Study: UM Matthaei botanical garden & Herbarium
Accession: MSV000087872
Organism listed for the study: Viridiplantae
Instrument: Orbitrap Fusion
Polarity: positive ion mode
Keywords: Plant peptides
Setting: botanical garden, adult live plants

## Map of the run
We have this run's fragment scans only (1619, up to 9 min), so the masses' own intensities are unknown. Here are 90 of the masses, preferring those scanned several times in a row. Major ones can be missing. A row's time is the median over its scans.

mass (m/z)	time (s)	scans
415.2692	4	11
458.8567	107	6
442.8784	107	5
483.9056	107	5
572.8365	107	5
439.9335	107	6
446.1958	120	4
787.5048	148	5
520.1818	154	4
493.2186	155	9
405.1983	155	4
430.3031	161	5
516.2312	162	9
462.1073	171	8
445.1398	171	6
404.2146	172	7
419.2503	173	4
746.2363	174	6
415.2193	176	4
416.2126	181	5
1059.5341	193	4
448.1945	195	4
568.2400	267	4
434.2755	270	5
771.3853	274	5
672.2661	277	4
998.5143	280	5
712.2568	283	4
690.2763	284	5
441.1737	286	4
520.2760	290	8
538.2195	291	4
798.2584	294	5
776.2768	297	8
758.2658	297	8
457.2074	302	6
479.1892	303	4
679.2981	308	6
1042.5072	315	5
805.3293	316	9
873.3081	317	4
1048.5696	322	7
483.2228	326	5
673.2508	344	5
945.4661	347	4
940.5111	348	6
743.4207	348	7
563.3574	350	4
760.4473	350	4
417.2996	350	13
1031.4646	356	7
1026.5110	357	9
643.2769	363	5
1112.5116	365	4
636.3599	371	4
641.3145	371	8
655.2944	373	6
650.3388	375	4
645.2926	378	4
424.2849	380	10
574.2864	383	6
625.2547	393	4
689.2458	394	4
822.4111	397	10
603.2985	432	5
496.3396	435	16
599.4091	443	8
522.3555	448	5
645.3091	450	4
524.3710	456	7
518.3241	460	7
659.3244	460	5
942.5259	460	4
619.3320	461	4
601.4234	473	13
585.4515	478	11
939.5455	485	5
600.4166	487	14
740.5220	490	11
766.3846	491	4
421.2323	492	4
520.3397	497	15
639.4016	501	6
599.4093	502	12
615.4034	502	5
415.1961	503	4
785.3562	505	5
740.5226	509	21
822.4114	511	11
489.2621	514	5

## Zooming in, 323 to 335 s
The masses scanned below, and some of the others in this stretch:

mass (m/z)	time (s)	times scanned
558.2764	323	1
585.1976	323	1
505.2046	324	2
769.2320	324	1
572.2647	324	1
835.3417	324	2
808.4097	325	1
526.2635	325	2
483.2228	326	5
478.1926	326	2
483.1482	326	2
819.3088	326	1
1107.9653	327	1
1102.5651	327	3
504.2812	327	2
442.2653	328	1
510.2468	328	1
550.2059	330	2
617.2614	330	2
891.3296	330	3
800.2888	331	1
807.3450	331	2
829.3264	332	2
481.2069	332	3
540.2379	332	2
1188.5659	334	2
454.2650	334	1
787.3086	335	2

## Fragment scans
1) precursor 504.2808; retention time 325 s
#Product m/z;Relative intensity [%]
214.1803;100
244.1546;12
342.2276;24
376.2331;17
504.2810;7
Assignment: Ion formula probably C24H42NO10+. (p = 0.75).
Annotated peaks: 504.2810: precursor; 376.2331: C18H34NO7+; 342.2276: C18H32NO5+; 244.1546: C12H22NO4+; 214.1803: C12H24NO2+

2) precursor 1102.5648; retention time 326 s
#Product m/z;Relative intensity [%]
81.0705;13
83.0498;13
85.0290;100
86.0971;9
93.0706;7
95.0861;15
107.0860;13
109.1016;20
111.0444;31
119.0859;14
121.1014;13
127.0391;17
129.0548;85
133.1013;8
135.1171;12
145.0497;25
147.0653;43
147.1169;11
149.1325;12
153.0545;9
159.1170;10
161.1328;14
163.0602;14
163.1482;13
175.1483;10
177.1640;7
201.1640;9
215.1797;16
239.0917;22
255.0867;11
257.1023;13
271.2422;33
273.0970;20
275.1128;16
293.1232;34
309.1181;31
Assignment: Composition C50H88NO25+; not identified further. (p = 1.00).
Annotated peaks: 309.1181: C12H21O9+; 293.1232: C12H21O8+; 275.1128: C12H19O7+; 273.0970: C12H17O7+; 271.2422: C20H31+; 257.1023: C12H17O6+; 255.0867: C12H15O6+; 239.0917: C12H15O5+; 215.1797: C16H23+; 201.1640: C15H21+; 177.1640: C13H21+; 175.1483: C13H19+; 163.1482: C12H19+; 163.0602: C6H11O5+; 161.1328: C12H17+; 159.1170: C12H15+; 153.0545: C8H9O3+; 149.1325: C11H17+; 147.1169: C11H15+; 147.0653: C6H11O4+; 145.0497: C6H9O4+; 135.1171: C10H15+; 133.1013: C10H13+; 129.0548: C6H9O3+; 127.0391: C6H7O3+; 121.1014: C9H13+; 119.0859: C9H11+; 111.0444: C6H7O2+; 109.1016: C8H13+; 107.0860: C8H11+; 95.0861: C7H11+; 93.0706: C7H9+; 85.0290: C4H5O2+; 83.0498: C5H7O+; 81.0705: C6H9+

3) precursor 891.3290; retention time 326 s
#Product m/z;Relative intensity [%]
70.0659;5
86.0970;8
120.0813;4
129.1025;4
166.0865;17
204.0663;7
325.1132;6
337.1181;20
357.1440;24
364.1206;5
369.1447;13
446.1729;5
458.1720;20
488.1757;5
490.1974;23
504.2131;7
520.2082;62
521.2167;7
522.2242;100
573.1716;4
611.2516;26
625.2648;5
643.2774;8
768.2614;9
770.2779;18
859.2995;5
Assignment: Tentatively Ep-PxB-4, C=CC1=C(C)C(=Cc2[nH]c(C3c4[nH]c(Cc5[nH]c(C=O)c(C)c5CCOC5OC(COC(=O)CC(=O)O)C(O)C(O)C5O)c(C)c4C(=O)C3C(=O)OC)c(CCC(=O)O)c2C)NC1=O or a related isomer (C44H50N4O16, [M+H]+). This scan alone may not settle the call. (p = 0.67).
Annotated peaks: 770.2779: C37H44N3O15+; 768.2614: C37H42N3O15+; 573.1716: C27H29N2O12+; 522.2242: C28H32N3O7+; 521.2167: C30H33O8+; 520.2082: C28H30N3O7+; 504.2131: C28H30N3O6+; 490.1974: C27H28N3O6+; 458.1720: C26H24N3O5+; 446.1729: C25H24N3O5+; 369.1447: C20H21N2O5+; 364.1206: C9H22N3O12+; 357.1440: C19H21N2O5+; 337.1181: C19H17N2O4+; 325.1132: C12H21O10+; 204.0663: C11H10NO3+; 166.0865: C9H12NO2+; 129.1025: C6H13N2O+; 120.0813: C8H10N+; 86.0970: C5H12N+; 70.0659: C4H8N+

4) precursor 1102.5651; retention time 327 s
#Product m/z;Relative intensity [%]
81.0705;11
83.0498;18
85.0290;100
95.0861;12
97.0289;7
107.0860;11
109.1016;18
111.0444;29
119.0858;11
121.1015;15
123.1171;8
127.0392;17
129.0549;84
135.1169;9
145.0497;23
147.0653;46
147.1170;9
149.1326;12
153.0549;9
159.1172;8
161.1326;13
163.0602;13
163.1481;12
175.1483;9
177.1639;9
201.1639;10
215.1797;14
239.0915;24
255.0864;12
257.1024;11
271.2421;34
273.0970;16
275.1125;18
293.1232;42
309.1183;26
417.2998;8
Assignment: [M+NH4]+ of Capsianoside ii (C50H84O25); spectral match. C=CC(C)(CCC=C(C)CCC=C(C)CCC=C(C)COC1OC(C)C(O)C(OC2OC(COC3OC(C)C(O)C(O)C3O)C(O)C(O)C2O)C1O)OC1OC(CO)C(O)C(O)C1OC1OC(CO)C(O)C(O)C1O Stereochemistry is not determined.
Annotated peaks: 417.2998: C26H41O4+; 309.1183: C12H21O9+; 293.1232: C12H21O8+; 275.1125: C12H19O7+; 273.0970: C12H17O7+; 271.2421: C20H31+; 257.1024: C12H17O6+; 255.0864: C12H15O6+; 239.0915: C12H15O5+; 215.1797: C16H23+; 201.1639: C15H21+; 177.1639: C13H21+; 175.1483: C13H19+; 163.1481: C12H19+; 163.0602: C6H11O5+; 161.1326: C12H17+; 159.1172: C12H15+; 153.0549: C8H9O3+; 149.1326: C11H17+; 147.1170: C11H15+; 147.0653: C6H11O4+; 145.0497: C6H9O4+; 135.1169: C10H15+; 129.0549: C6H9O3+; 127.0392: C6H7O3+; 123.1171: C9H15+; 121.1015: C9H13+; 119.0858: C9H11+; 111.0444: C6H7O2+; 109.1016: C8H13+; 107.0860: C8H11+; 95.0861: C7H11+; 85.0290: C4H5O2+; 83.0498: C5H7O+; 81.0705: C6H9+

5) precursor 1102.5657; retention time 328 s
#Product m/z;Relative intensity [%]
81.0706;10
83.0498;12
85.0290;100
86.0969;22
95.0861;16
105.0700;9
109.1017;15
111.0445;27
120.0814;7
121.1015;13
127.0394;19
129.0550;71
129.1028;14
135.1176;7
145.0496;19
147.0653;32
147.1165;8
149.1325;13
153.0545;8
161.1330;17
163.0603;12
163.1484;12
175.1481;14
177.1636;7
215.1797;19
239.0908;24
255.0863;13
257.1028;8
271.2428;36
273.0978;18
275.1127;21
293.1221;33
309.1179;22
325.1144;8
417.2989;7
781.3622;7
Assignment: Composition C50H88NO25+; not identified further. (p = 1.00).
Annotated peaks: 417.2989: C26H41O4+; 325.1144: C12H21O10+; 309.1179: C12H21O9+; 275.1127: C12H19O7+; 273.0978: C12H17O7+; 271.2428: C20H31+; 257.1028: C12H17O6+; 255.0863: C12H15O6+; 239.0908: C12H15O5+; 215.1797: C16H23+; 177.1636: C13H21+; 175.1481: C13H19+; 163.1484: C12H19+; 163.0603: C6H11O5+; 161.1330: C12H17+; 153.0545: C8H9O3+; 149.1325: C11H17+; 147.1165: C11H15+; 147.0653: C6H11O4+; 145.0496: C6H9O4+; 135.1176: C10H15+; 129.0550: C6H9O3+; 127.0394: C6H7O3+; 121.1015: C9H13+; 111.0445: C6H7O2+; 109.1017: C8H13+; 105.0700: C8H9+; 95.0861: C7H11+; 85.0290: C4H5O2+; 83.0498: C5H7O+; 81.0706: C6H9+

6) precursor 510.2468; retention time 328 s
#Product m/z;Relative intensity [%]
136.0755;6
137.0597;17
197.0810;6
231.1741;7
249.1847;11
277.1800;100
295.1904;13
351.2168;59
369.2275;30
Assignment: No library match. Candidate ion formulas, none certain: C29H36NO7+ 0.54; C27H37NNaO7+ 0.23. If right, neutral C29H35NO7, [M+H]+. Assuming C29H36NO7+: fragment formulas: 351.2168 C20H31O5+, 295.1904 C17H27O4+, 277.1800 C17H25O3+, 249.1847 C16H25O2+, 231.1741 C16H23O+, 197.0810 C10H13O4+, 137.0597 C8H9O2+, 136.0755 C8H10NO+.

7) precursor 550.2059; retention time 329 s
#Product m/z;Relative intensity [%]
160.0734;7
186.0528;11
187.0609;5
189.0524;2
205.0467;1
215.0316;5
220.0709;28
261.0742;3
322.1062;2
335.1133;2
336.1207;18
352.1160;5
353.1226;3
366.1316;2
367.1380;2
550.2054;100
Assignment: Ion C28H33NNaO9+, likely [M+Na]+ of C28H33NO9; structure open. (p = 0.89).
Annotated peaks: 550.2054: precursor; 366.1316: C19H21NNaO5+; 352.1160: C18H19NNaO5+; 336.1207: C18H19NNaO4+; 335.1133: C17H19O7+; 322.1062: C17H17NNaO4+; 261.0742: C12H14NaO5+; 220.0709: C10H13NaO4+•; 215.0316: C10H8NaO4+; 205.0467: C9H10NaO4+; 189.0524: C9H10NaO3+; 187.0609: C8H11O5+; 186.0528: C9H9NNaO2+; 160.0734: C8H11NNaO+

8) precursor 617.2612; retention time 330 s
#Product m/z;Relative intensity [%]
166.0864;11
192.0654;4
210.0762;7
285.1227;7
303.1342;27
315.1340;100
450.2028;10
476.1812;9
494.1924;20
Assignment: Ion C33H37N4O8+, likely [M+H]+ of C33H36N4O8; structure open. (p = 0.78).
Annotated peaks: 494.1924: C26H28N3O7+; 476.1812: C26H26N3O6+; 450.2028: C25H28N3O5+; 315.1340: C17H19N2O4+; 303.1342: C16H19N2O4+; 285.1227: C16H17N2O3+; 210.0762: C10H12NO4+; 192.0654: C10H10NO3+; 166.0864: C9H12NO2+

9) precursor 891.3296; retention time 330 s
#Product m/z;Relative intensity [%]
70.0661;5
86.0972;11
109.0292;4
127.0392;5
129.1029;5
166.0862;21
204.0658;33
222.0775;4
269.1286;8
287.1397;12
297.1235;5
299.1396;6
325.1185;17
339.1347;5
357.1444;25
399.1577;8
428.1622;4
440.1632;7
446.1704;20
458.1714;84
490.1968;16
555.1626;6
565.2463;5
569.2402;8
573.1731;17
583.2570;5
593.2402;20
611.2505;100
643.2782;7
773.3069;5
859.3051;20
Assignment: C44H50N4O16, [M+H]+: Ep-PxB-4 or an isomer (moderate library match). C=CC1=C(C)C(=Cc2[nH]c(C3c4[nH]c(Cc5[nH]c(C=O)c(C)c5CCOC5OC(COC(=O)CC(=O)O)C(O)C(O)C5O)c(C)c4C(=O)C3C(=O)OC)c(CCC(=O)O)c2C)NC1=O.
Annotated peaks: 859.3051: C43H47N4O15+; 573.1731: C27H29N2O12+; 555.1626: C27H27N2O11+; 490.1968: C27H28N3O6+; 458.1714: C26H24N3O5+; 446.1704: C25H24N3O5+; 428.1622: C25H22N3O4+; 357.1444: C19H21N2O5+; 325.1185: C18H17N2O4+; 297.1235: C17H17N2O3+; 287.1397: C16H19N2O3+; 269.1286: C16H17N2O2+; 204.0658: C11H10NO3+; 166.0862: C9H12NO2+; 127.0392: C6H7O3+

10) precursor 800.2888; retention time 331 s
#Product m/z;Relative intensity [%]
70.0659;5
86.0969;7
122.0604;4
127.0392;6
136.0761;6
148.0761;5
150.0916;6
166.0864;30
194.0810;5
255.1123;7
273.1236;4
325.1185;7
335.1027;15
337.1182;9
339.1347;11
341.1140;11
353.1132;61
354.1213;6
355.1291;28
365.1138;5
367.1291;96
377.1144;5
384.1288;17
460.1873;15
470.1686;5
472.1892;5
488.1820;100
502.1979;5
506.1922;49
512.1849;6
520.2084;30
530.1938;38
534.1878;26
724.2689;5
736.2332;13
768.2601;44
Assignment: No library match. Formula: undetermined. Fragments with one fitting formula: 150.0916 C9H12NO+, 136.0761 C8H10NO+, 127.0392 C6H7O3+, 86.0969 C5H12N+.

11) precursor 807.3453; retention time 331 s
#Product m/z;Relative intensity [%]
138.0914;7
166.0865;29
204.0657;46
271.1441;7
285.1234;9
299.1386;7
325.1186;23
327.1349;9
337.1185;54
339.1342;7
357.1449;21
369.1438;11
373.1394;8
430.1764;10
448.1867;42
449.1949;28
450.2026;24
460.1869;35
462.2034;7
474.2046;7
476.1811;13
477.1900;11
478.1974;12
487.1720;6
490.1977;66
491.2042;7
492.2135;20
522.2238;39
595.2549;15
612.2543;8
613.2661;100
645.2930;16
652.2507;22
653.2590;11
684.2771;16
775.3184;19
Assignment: Ion C41H51N4O13+, likely [M+H]+ of C41H50N4O13; structure open. (p = 0.99).
Annotated peaks: 775.3184: C40H47N4O12+; 684.2771: C34H42N3O12+; 653.2590: C35H41O12+; 652.2507: C33H38N3O11+; 645.2930: C35H41N4O8+; 612.2543: C31H38N3O10+; 522.2238: C28H32N3O7+; 492.2135: C27H30N3O6+; 491.2042: C24H31N2O9+; 490.1977: C27H28N3O6+; 487.1720: C24H27N2O9+; 478.1974: C26H28N3O6+; 476.1811: C26H26N3O6+; 462.2034: C26H28N3O5+; 460.1869: C26H26N3O5+; 450.2026: C25H28N3O5+; 448.1867: C25H26N3O5+; 430.1764: C25H24N3O4+; 373.1394: C19H21N2O6+; 369.1438: C20H21N2O5+; 357.1449: C19H21N2O5+; 339.1342: C19H19N2O4+; 337.1185: C19H17N2O4+; 327.1349: C18H19N2O4+; 325.1186: C18H17N2O4+; 299.1386: C17H19N2O3+; 285.1234: C16H17N2O3+; 271.1441: C16H19N2O2+; 204.0657: C11H10NO3+; 166.0865: C9H12NO2+; 138.0914: C8H12NO+
Candidates for C41H50N4O13 [M+H]+, with the chance of each: C=CC1=C(C)C(Cc2[nH]c(C3c4[nH]c(Cc5[nH]c(C=O)c(C)c5CCOC5OC(CO)C(O)C(O)C5O)c(C)c4C(=O)C3C(=O)OC)c(CCC(=O)O)c2C)NC1=O: 48%; other: 52%

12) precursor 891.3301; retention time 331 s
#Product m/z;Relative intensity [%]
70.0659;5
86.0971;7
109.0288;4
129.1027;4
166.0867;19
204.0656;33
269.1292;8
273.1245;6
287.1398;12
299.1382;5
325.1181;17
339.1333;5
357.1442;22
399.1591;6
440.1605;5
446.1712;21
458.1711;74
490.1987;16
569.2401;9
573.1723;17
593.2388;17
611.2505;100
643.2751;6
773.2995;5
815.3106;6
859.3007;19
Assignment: Tentative: Ep-PxB-4 (C44H50N4O16, [M+H]+), C(CC(=O)O)c1c(C2c3[nH]c(Cc4[nH]c(C=O)c(C)c4CCOC4OC(COC(=O)CC(=O)O)C(O)C(O)C4O)c(C)c3C(=O)C2C(=O)OC)[nH]c(C=C2NC(=O)C(C=C)=C2C)c1C, or a close isomer.
Annotated peaks: 573.1723: C27H29N2O12+; 490.1987: C27H28N3O6+; 458.1711: C26H24N3O5+; 446.1712: C25H24N3O5+; 399.1591: C26H23O4+; 357.1442: C19H21N2O5+; 325.1181: C18H17N2O4+; 287.1398: C16H19N2O3+; 273.1245: C15H17N2O3+; 269.1292: C16H17N2O2+; 204.0656: C11H10NO3+; 166.0867: C9H12NO2+

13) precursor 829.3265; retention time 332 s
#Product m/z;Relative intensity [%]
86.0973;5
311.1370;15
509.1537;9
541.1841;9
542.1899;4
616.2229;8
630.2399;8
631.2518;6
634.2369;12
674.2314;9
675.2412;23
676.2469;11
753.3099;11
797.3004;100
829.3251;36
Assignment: Comes out with scan 11, and together they fit one molecule, C41H50N4O13, as [M+H]+ there and [M+Na]+ here. That would make the ion C41H50N4NaO13+.
Annotated peaks: 829.3251: precursor; 797.3004: C40H46N4NaO12+; 753.3099: C39H46N4NaO10+; 676.2469: C33H39N3NaO11+; 675.2412: C35H40NaO12+; 674.2314: C33H37N3NaO11+; 634.2369: C31H37N3NaO10+; 311.1370: C16H20N2NaO3+; 86.0973: C5H12N+
Candidates for C41H50N4O13 [M+Na]+, with the chance of each: C=CC1=C(C)C(Cc2[nH]c(C3c4[nH]c(Cc5[nH]c(C=O)c(C)c5CCOC5OC(CO)C(O)C(O)C5O)c(C)c4C(=O)C3C(=O)OC)c(CCC(=O)O)c2C)NC1=O: 44%; other: 56%

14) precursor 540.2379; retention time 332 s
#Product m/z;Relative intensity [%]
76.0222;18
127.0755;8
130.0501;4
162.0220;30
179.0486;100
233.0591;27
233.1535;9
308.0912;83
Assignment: Ion C25H38N3O8S+, likely [M+H]+ of C25H37N3O8S; structure open. (p = 0.91).
Annotated peaks: 308.0912: C10H18N3O6S+; 233.1535: C15H21O2+; 162.0220: C5H8NO3S+; 130.0501: C5H8NO3+; 127.0755: C7H11O2+; 76.0222: C2H6NS+

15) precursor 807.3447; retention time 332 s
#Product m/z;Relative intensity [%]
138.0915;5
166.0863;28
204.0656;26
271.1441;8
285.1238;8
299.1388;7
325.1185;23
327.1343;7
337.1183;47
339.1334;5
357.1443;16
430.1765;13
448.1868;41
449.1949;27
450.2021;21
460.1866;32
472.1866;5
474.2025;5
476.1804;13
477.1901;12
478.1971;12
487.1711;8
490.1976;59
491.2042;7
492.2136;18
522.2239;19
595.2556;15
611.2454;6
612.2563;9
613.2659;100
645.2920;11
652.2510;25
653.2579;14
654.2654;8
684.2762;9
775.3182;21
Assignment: Ion C41H51N4O13+, likely [M+H]+ of C41H50N4O13; structure open. (p = 0.99).
Annotated peaks: 775.3182: C40H47N4O12+; 684.2762: C34H42N3O12+; 654.2654: C33H40N3O11+; 653.2579: C35H41O12+; 652.2510: C33H38N3O11+; 612.2563: C31H38N3O10+; 522.2239: C28H32N3O7+; 492.2136: C27H30N3O6+; 491.2042: C24H31N2O9+; 490.1976: C27H28N3O6+; 487.1711: C24H27N2O9+; 478.1971: C26H28N3O6+; 474.2025: C27H28N3O5+; 472.1866: C27H26N3O5+; 460.1866: C26H26N3O5+; 450.2021: C25H28N3O5+; 448.1868: C25H26N3O5+; 430.1765: C25H24N3O4+; 357.1443: C19H21N2O5+; 339.1334: C19H19N2O4+; 337.1183: C19H17N2O4+; 327.1343: C18H19N2O4+; 325.1185: C18H17N2O4+; 299.1388: C17H19N2O3+; 285.1238: C16H17N2O3+; 271.1441: C16H19N2O2+; 204.0656: C11H10NO3+; 166.0863: C9H12NO2+; 138.0915: C8H12NO+
Candidates for C41H50N4O13 [M+H]+, with the chance of each: C=CC1=C(C)C(Cc2[nH]c(C3c4[nH]c(Cc5[nH]c(C=O)c(C)c5CCOC5OC(CO)C(O)C(O)C5O)c(C)c4C(=O)C3C(=O)OC)c(CCC(=O)O)c2C)NC1=O: 48%; other: 52%

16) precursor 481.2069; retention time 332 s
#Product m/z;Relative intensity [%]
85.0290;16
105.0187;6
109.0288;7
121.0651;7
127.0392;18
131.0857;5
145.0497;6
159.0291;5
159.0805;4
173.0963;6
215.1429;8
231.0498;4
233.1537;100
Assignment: Composition C24H33O10+; not identified further. (p = 0.99). Class: Prenol lipids.
Annotated peaks: 233.1537: C15H21O2+; 231.0498: C9H11O7+; 215.1429: C15H19O+; 173.0963: C12H13O+; 159.0805: C11H11O+; 159.0291: C6H7O5+; 145.0497: C6H9O4+; 131.0857: C10H11+; 127.0392: C6H7O3+; 121.0651: C8H9O+; 109.0288: C6H5O2+; 105.0187: C3H5O4+; 85.0290: C4H5O2+

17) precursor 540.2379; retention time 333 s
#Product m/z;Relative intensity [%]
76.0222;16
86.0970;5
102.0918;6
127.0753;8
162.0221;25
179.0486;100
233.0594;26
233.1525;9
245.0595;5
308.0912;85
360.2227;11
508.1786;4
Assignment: Ion C25H38N3O8S+, likely [M+H]+ of C25H37N3O8S; structure open. (p = 0.89).
Annotated peaks: 360.2227: C21H32N2OS+•; 308.0912: C10H18N3O6S+; 162.0221: C5H8NO3S+; 127.0753: C7H11O2+; 102.0918: C5H12NO+; 86.0970: C5H12N+; 76.0222: C2H6NS+

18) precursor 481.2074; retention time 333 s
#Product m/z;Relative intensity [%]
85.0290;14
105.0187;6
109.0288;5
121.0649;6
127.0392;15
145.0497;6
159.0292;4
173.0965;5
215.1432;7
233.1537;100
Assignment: Composition C24H33O10+; not identified further. (p = 0.99).
Annotated peaks: 233.1537: C15H21O2+; 215.1432: C15H19O+; 173.0965: C12H13O+; 159.0292: C6H7O5+; 145.0497: C6H9O4+; 127.0392: C6H7O3+; 121.0649: C8H9O+; 109.0288: C6H5O2+; 105.0187: C3H5O4+; 85.0290: C4H5O2+

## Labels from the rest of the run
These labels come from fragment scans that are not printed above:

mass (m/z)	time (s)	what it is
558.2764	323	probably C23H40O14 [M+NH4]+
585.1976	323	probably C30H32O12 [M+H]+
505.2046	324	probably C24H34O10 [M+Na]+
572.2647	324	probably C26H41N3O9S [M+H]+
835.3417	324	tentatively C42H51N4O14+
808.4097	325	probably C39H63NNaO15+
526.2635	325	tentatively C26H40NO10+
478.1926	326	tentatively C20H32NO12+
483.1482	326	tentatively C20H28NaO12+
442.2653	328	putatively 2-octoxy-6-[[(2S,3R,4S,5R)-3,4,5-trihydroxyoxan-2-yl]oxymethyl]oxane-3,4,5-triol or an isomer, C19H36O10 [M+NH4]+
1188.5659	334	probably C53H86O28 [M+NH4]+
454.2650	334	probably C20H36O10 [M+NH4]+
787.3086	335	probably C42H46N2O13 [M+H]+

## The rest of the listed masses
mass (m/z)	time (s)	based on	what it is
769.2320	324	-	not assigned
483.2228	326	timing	probably [M+H]+ of the molecule that gives 505.2046 (C24H34O10)
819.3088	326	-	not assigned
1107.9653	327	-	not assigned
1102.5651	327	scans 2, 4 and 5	putatively Capsianoside ii or an isomer, C50H84O25 [M+NH4]+
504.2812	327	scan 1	tentatively C24H42NO10+
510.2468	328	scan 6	not assigned
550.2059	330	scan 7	probably C28H33NO9 [M+Na]+
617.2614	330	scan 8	probably C33H36N4O8 [M+H]+
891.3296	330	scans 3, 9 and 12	tentatively Ep-PxB-4 or an isomer, C44H50N4O16 [M+H]+
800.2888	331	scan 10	not assigned
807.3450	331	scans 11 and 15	probably C41H50N4O13 [M+H]+
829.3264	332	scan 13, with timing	probably [M+Na]+ of the molecule that gives 807.3450 (C41H50N4O13)
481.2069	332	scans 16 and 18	C24H33O10+
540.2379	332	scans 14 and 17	probably C25H37N3O8S [M+H]+

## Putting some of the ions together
- At 324 s, 2 masses probably come from one molecule, C24H34O10: 505.2046 [M+Na]+ and 483.2228 [M+H]+.
- At 331 s, 2 masses probably come from one molecule, C41H50N4O13: 807.3450 [M+H]+ and 829.3264 [M+Na]+.